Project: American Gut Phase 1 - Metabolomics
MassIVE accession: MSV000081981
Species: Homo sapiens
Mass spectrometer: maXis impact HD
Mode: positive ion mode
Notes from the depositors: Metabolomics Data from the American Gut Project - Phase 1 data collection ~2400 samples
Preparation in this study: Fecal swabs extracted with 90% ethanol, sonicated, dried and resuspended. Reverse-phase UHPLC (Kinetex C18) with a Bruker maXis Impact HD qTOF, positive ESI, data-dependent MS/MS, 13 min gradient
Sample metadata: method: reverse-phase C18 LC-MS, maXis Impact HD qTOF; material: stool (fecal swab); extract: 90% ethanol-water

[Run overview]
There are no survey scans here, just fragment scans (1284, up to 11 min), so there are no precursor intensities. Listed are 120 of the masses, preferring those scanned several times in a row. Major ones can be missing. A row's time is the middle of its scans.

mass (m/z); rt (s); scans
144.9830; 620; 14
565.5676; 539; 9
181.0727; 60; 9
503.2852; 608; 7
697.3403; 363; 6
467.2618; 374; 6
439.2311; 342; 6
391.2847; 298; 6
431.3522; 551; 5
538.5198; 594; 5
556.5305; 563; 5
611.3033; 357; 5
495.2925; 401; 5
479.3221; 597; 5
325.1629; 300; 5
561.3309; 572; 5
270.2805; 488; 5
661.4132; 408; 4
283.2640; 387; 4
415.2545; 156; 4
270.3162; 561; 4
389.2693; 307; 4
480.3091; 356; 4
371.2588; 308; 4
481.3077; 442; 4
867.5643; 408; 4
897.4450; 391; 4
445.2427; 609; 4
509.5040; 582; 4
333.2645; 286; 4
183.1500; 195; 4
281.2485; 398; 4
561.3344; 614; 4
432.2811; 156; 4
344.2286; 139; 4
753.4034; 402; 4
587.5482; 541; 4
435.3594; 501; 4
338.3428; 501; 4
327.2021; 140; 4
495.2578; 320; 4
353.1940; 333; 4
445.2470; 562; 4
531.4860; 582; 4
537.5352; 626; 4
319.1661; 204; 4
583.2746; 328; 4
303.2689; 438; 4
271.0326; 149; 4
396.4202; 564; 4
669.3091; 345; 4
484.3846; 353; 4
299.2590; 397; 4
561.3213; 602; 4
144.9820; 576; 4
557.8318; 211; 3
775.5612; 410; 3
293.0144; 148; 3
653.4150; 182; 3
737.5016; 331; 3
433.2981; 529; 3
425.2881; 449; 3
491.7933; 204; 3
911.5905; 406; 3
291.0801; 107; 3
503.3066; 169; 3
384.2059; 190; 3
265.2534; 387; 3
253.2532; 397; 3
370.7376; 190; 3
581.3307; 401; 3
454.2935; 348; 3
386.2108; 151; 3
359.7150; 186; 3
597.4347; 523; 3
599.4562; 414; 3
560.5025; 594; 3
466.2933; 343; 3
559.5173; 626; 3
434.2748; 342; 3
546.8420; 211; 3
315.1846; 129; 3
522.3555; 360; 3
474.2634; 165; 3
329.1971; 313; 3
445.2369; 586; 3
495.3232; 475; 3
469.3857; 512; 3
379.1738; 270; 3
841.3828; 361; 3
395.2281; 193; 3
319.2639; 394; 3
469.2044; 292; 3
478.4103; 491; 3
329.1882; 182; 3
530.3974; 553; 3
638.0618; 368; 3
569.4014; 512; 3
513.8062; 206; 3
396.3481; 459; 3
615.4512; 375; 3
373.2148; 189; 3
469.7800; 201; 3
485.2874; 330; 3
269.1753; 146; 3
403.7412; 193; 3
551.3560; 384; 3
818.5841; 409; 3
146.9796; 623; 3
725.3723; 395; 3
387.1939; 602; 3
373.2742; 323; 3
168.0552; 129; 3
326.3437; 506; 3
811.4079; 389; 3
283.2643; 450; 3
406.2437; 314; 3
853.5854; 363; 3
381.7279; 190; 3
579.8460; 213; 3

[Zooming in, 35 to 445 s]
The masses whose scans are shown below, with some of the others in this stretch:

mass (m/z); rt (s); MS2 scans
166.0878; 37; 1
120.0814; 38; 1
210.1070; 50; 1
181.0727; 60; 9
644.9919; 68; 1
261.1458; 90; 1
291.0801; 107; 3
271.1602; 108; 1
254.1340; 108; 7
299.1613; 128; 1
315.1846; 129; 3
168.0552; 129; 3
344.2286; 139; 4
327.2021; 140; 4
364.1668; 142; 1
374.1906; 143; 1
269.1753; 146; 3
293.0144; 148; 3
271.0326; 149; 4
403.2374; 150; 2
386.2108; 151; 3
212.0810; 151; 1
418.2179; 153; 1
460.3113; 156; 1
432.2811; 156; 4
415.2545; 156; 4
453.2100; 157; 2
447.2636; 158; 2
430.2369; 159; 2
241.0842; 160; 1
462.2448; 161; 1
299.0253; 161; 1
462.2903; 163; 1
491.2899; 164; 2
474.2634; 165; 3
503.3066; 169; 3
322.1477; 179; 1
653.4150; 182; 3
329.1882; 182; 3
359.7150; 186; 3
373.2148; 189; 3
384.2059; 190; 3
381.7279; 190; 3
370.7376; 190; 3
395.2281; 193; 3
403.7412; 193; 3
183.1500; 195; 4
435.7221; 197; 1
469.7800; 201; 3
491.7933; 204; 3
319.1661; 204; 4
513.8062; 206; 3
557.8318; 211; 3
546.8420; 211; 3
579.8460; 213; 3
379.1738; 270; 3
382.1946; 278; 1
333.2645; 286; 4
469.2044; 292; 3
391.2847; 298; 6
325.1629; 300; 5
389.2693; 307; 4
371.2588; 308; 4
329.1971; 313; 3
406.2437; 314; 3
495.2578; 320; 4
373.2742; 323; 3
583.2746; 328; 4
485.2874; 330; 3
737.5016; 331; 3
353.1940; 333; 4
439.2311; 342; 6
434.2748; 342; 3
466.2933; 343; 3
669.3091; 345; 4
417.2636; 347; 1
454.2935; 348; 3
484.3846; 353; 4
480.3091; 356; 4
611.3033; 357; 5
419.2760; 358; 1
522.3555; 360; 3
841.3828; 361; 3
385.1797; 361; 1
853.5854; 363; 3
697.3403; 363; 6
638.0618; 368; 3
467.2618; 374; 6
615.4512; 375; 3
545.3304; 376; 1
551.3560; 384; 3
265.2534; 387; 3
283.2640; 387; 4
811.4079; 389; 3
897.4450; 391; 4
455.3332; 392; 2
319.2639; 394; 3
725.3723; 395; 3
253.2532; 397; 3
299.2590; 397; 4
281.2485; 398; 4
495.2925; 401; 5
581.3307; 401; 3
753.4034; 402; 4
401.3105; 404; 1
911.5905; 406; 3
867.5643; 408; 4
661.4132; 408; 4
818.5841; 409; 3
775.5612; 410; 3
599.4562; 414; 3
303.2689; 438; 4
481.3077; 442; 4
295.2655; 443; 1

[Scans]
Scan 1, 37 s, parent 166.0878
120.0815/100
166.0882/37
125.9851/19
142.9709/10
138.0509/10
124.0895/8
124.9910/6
Neutral losses: CH2O2 to 120.0815. Low-mass fragments fit 120.0815 C8H10N+. Formula: undetermined. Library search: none.

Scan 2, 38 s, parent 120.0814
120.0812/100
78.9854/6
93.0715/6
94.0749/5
Ion formula C8H10N+; adduct and structure open. A better scan would help confirm this.

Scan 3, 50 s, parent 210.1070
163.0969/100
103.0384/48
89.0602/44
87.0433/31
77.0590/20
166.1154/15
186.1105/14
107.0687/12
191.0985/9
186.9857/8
Low-mass fragments fit 103.0384 C4H7O3+, 77.0590 C3H9O2+. Formula: undetermined. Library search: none.

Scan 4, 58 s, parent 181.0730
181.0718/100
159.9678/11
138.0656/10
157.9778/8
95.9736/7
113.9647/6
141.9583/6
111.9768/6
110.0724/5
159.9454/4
Ion formula probably C7H9N4O2+. A better scan would help confirm this.

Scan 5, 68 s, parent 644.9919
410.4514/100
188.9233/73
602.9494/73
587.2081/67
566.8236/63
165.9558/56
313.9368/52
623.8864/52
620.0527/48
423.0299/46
Likely inorganic or metal-containing ion.

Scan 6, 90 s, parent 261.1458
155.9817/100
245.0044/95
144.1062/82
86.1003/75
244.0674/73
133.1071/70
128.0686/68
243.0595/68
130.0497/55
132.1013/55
Ion formula C11H21N2O5+; adduct and structure open. A better scan would help confirm this.

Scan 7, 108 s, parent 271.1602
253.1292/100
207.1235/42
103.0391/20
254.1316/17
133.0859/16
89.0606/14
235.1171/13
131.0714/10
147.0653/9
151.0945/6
Formula: undetermined. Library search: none.

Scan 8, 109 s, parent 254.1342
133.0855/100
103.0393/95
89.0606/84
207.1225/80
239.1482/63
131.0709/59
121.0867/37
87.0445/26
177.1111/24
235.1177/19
Low-mass fragments fit 103.0393 C4H7O3+, 87.0445 C4H7O2+. Formula: undetermined. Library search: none.

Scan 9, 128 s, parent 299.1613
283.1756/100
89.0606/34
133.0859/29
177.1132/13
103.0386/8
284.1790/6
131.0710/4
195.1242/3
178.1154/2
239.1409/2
Low-mass fragments fit 133.0859 C6H13O3+, 103.0386 C4H7O3+. Formula: undetermined. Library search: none.

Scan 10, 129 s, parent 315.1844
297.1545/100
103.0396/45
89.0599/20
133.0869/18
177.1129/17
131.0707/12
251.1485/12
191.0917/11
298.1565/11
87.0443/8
Likely magnesium adduct ion: MgC15H31O3S+.

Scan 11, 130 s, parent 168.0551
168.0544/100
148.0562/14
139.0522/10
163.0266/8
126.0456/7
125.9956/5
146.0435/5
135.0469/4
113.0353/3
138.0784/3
Formula: undetermined. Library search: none.

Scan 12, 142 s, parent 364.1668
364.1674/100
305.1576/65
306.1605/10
Ion formula probably C21H22N3O3+. A better scan would help confirm this.

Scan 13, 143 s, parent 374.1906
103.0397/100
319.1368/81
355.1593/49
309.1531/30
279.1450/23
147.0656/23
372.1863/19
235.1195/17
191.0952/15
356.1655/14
Low-mass fragments fit 103.0397 C4H7O3+. Formula: undetermined. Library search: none.

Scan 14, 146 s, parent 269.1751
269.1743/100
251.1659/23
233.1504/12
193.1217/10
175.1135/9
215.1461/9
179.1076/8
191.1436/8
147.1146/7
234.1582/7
Ion formula C15H25O4+; adduct and structure open.

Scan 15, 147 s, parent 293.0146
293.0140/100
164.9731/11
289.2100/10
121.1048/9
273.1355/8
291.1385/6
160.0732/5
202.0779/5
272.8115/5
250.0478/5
Ion formula probably C9H10N4NaO2S2+. A better scan would help confirm this.

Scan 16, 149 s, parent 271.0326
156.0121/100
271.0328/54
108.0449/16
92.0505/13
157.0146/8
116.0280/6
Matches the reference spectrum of sulfamethizole. Formula C9H10N4O2S2, ion [M+H]+, structure Cc1nnc(NS(=O)(=O)c2ccc(N)cc2)s1. (Benzenoids > Benzene and substituted derivatives).
Peaks: m/z 108.0449 C6H6NO+ loss of C3H5N3OS2; m/z 116.0280 C3H6N3S+ loss of C6H5NO2S; m/z 156.0121 C6H6NO2S+ (piece *S(=O)(=O)c1ccc(N)cc1); m/z 271.0328 C9H11N4O2S2+ precursor

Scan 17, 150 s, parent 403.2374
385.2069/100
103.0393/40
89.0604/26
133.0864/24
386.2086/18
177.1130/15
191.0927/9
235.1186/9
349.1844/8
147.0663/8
Likely magnesium adduct ion: MgC14H36N4O6Na+.

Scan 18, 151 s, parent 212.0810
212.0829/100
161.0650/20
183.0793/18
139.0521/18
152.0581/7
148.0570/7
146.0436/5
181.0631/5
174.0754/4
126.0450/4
Ion formula probably C12H10N3O+. A better scan would help confirm this.

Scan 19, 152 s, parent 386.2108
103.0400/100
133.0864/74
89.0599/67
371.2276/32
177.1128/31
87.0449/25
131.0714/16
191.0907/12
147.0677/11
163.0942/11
Likely magnesium adduct ion: MgC13H34N2O9+.

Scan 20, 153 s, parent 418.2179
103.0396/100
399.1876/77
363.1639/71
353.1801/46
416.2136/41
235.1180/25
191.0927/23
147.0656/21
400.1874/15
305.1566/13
Low-mass fragments fit 103.0396 C4H7O3+. Formula: undetermined. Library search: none.

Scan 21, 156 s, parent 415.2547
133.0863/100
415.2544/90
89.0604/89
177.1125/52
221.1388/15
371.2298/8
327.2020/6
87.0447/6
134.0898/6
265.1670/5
Neutral formula C18H38O10 ([M+H]+); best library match Nonaethylene glycol, SMILES C(COCCOCCOCCOCCOCCOCCOCCO)OCCO. Class: Organooxygen compounds.
Peaks: m/z 87.0447 C4H7O2+; m/z 89.0604 C4H9O2+ (piece *CCOCCO); m/z 133.0863 C6H13O3+ (piece *CCOCCOCCO); m/z 177.1125 C8H17O4+ (piece *CCOCCOCCOCCO); m/z 221.1388 C10H21O5+ (piece *CCOCCOCCOCCOCCO); m/z 327.2020 C14H31O8+ (piece *OCCOCCOCCOCCOCCOCCOCCO); m/z 415.2544 C18H39O10+ precursor

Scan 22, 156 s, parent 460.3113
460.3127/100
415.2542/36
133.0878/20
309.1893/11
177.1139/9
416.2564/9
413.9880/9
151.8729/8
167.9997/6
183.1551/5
Neutral losses: C2H7N to 415.2542. Formula: undetermined. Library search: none.

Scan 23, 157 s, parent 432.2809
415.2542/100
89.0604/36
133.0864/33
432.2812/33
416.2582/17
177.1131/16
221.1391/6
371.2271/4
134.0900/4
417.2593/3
Elutes with scan 21, and together they fit one molecule, C18H38O10, as [M+H]+ there and [M+NH4]+ here. Likely Nonaethylene glycol, OCCOCCOCCOCCOCCOCCOCCOCCOCCO (C18H38O10, [M+NH4]+). Class: Organooxygen compounds.
Peaks: m/z 89.0604 C4H9O2+ (piece *CCOCCO); m/z 133.0864 C6H13O3+ (piece *CCOCCOCCO); m/z 221.1391 C10H21O5+ (piece *CCOCCOCCOCCOCCO); m/z 415.2542 C18H39O10+ loss of NH3; m/z 432.2812 C18H42NO10+ precursor
Chance of each structure for C18H38O10 [M+NH4]+: 87% Nonaethylene glycol, OCCOCCOCCOCCOCCOCCOCCOCCOCCO; 13% something else

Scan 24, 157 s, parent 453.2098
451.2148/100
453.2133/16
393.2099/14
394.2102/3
Comes out with scan 21, and together they fit one molecule, C18H38O10, as [M+H]+ there and [M+K]+ here. The ion is then C18H38KO10+.

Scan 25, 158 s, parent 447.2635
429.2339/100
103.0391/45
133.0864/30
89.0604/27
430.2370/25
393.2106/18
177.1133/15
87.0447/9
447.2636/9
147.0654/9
Low-mass fragments fit 133.0864 C6H13O3+, 103.0391 C4H7O3+, 89.0604 C4H9O2+, 87.0447 C4H7O2+. Formula: undetermined. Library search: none.

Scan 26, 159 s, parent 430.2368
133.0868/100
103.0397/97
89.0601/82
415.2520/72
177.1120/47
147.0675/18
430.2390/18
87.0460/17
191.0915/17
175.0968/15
Low-mass fragments fit 103.0397 C4H7O3+, 89.0601 C4H9O2+. Formula: undetermined. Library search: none.

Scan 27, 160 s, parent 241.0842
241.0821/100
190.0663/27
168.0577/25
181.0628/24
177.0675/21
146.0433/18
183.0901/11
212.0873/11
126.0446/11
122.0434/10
Neutral losses: C2H4O2 to 181.0628, CH2O2 + H2O to 177.0675. Formula: undetermined. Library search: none.

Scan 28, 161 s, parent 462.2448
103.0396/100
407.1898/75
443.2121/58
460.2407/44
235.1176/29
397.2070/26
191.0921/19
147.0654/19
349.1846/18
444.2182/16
Low-mass fragments fit 103.0396 C4H7O3+. Formula: undetermined. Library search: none.

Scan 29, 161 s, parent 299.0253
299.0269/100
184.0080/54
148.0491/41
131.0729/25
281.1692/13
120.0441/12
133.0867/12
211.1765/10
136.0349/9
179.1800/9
Ion formula probably C10H11N4O3S2+. A better scan would help confirm this.

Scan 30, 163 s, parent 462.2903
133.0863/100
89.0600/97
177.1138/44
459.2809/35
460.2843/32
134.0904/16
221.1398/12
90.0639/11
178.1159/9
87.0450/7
Ion formula C19H44NO11+; adduct and structure open. A better scan would help confirm this.
Peaks: m/z 89.0600 C4H9O2+; m/z 133.0863 C6H13O3+; m/z 177.1138 C11H15NO+•; m/z 221.1398 C13H19NO2+•

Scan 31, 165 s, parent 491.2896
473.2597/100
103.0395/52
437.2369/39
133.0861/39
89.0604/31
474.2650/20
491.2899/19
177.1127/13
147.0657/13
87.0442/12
Ion formula probably C28H44O5P+. This spectrum alone may not be enough to confirm it.

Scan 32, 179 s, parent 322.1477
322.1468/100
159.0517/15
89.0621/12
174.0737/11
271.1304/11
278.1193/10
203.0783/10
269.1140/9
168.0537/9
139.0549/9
Formula: undetermined. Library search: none.

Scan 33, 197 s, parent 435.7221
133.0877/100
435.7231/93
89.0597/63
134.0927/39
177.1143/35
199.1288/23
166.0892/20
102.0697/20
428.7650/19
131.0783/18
Low-mass fragments fit 89.0597 C4H9O2+. Formula: undetermined. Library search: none.

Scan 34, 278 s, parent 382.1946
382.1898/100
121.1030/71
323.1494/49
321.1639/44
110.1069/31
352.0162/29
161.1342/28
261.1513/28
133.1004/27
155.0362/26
Ion formula probably C22H25FN3O2+. A better scan would help confirm this.

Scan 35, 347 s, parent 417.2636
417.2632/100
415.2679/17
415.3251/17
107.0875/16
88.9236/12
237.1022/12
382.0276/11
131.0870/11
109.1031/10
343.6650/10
Ion formula probably C25H37O5+.

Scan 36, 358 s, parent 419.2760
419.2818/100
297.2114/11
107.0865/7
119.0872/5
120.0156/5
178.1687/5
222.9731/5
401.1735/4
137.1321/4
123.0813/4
Low-mass fragments fit 137.1321 C10H17+. Formula: undetermined. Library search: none.

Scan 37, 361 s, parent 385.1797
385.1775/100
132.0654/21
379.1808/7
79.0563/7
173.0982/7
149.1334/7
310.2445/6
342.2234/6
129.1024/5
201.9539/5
Low-mass fragments fit 132.0654 C5H10NO3+, 129.1024 C6H13N2O+. Formula: undetermined. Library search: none.

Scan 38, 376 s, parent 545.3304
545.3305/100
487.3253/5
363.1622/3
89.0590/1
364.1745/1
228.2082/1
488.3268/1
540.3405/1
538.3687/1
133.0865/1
[M+Na]+ of C26H50O10; a weak lead is polysorbate 20, CCCCCCCCCCCC(=O)OCCOCC(OCCO)C1OCC(OCCO)C1OCCO or something close to it.
Peaks: m/z 89.0590 C4H9O2+; m/z 133.0865 C6H13O3+; m/z 545.3305 C26H50NaO10+ precursor

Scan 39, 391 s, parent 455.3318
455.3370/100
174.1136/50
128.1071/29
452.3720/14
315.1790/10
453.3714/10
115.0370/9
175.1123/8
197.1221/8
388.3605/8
Low-mass fragments fit 128.1071 C7H14NO+. Formula: undetermined. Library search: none.

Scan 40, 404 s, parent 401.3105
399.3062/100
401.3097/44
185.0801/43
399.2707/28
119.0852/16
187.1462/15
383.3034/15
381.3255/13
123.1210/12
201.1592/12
Low-mass fragments fit 119.0852 C9H11+. Formula: undetermined. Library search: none.

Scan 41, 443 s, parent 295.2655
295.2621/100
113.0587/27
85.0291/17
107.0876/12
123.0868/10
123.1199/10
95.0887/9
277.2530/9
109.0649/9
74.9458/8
Low-mass fragments fit 85.0291 C4H5O2+. Formula: undetermined. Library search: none.

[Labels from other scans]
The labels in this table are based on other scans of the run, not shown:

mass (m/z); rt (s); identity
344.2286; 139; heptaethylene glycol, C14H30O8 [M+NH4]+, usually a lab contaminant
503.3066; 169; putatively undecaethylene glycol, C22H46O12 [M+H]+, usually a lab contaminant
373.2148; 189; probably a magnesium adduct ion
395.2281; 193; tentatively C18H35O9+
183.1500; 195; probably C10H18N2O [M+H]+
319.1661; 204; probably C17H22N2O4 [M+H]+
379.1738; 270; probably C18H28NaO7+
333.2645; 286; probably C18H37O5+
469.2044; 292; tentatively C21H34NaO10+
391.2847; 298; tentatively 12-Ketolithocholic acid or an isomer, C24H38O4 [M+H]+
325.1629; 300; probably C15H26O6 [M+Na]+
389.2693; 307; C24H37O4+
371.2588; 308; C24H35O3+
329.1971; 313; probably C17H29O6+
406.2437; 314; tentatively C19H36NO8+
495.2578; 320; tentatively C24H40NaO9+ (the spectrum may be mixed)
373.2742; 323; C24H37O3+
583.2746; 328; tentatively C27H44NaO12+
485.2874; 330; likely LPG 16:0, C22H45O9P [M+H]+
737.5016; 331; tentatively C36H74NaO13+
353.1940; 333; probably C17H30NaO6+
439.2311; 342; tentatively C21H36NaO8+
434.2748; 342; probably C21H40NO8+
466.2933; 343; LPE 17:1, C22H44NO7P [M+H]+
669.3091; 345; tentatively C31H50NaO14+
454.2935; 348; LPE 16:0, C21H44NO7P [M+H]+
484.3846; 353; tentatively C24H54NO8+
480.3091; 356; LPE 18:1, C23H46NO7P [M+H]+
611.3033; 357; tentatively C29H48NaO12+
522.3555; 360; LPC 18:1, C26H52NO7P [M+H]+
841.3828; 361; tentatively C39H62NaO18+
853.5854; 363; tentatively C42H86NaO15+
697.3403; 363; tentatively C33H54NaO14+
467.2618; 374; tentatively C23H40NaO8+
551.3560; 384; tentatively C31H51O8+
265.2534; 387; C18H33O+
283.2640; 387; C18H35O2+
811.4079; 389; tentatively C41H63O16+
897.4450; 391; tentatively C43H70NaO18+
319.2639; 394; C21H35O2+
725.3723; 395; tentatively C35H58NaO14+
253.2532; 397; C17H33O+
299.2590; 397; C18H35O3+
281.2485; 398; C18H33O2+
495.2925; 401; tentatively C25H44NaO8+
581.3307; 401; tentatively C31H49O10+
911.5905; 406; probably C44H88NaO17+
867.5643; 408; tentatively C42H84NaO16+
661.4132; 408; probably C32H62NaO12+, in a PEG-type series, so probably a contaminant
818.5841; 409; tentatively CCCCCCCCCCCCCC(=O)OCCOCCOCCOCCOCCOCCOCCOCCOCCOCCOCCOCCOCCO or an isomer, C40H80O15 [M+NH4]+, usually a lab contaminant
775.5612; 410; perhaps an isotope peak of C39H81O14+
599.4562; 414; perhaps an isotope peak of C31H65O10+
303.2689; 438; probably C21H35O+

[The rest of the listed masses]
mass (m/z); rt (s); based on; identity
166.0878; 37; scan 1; unlabelled
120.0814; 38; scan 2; probably C8H10N+
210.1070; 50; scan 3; unlabelled
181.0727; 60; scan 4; tentatively C7H9N4O2+
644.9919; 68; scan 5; probably an inorganic or metal-containing ion
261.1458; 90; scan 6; probably C11H21N2O5+
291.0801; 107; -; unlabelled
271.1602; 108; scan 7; unlabelled
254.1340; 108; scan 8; unlabelled
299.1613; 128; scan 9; unlabelled
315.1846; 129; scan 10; probably a magnesium adduct ion
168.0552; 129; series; likely a PEG-type polymer or detergent, one of a series 44.026 Da apart in neutral mass
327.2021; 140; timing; probably [M+H]+ of the molecule that gives 344.2286 (heptaethylene glycol), usually a lab contaminant
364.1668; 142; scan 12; tentatively C21H22N3O3+
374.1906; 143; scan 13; unlabelled
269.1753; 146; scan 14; probably C15H25O4+
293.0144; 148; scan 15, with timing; probably [M+Na]+ of the molecule that gives 271.0326 (putatively sulfamethizole), often an added standard
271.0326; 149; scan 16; putatively sulfamethizole, C9H10N4O2S2 [M+H]+, often an added standard
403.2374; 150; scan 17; probably a magnesium adduct ion
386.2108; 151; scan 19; probably a magnesium adduct ion
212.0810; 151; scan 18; tentatively C12H10N3O+
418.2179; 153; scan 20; unlabelled
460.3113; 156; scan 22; unlabelled
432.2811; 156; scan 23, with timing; probably [M+NH4]+ of the molecule that gives 415.2545 (putatively Nonaethylene glycol), usually a lab contaminant
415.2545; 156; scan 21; putatively Nonaethylene glycol, C18H38O10 [M+H]+, usually a lab contaminant
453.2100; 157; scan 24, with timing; probably [M+K]+ of the molecule that gives 415.2545 (putatively Nonaethylene glycol), usually a lab contaminant
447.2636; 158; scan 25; unlabelled
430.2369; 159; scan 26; unlabelled
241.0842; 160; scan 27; unlabelled
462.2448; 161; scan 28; unlabelled
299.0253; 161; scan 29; tentatively C10H11N4O3S2+
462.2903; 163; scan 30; probably C19H44NO11+
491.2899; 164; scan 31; tentatively C28H44O5P+
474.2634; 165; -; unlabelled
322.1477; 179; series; likely a PEG-type polymer or detergent, one of a series 44.026 Da apart in neutral mass
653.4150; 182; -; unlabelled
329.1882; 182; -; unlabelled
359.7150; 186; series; likely a PEG-type polymer or detergent, one of a series 44.026 Da apart in neutral mass
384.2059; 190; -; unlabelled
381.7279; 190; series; likely a PEG-type polymer or detergent, one of a series 44.026 Da apart in neutral mass
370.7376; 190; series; likely a PEG-type polymer or detergent, one of a series 44.026 Da apart in neutral mass
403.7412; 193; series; likely a PEG-type polymer or detergent, one of a series 44.026 Da apart in neutral mass
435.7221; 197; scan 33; unlabelled
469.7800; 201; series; likely a PEG-type polymer or detergent, one of a series 44.026 Da apart in neutral mass
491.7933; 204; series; likely a PEG-type polymer or detergent, one of a series 44.026 Da apart in neutral mass
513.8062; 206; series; likely a PEG-type polymer or detergent, one of a series 44.026 Da apart in neutral mass
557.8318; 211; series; likely a PEG-type polymer or detergent, one of a series 44.026 Da apart in neutral mass
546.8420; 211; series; likely a PEG-type polymer or detergent, one of a series 44.026 Da apart in neutral mass
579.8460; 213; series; likely a PEG-type polymer or detergent, one of a series 44.026 Da apart in neutral mass
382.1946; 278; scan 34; tentatively C22H25FN3O2+
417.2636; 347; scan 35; tentatively C25H37O5+
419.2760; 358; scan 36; unlabelled
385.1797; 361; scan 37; unlabelled
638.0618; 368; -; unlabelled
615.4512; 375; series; likely a PEG-type polymer or detergent, one of a series 44.026 Da apart in neutral mass
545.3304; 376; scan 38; tentatively polysorbate 20 or an isomer, C26H50O10 [M+Na]+, usually a lab contaminant
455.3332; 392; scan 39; unlabelled
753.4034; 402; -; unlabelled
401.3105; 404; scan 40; unlabelled
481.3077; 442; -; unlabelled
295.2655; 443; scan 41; unlabelled

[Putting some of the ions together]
- At 139 s, 2 masses probably come from one molecule, heptaethylene glycol (C14H30O8), usually a lab contaminant: 344.2286 [M+NH4]+ and 327.2021 [M+H]+.
- At 149 s, 2 masses probably come from one molecule, putatively sulfamethizole (C9H10N4O2S2), often an added standard: 271.0326 [M+H]+ and 293.0144 [M+Na]+.
- At 156 s, 3 masses probably come from one molecule, putatively Nonaethylene glycol (C18H38O10), usually a lab contaminant: 415.2545 [M+H]+, 432.2811 [M+NH4]+ and 453.2100 [M+K]+.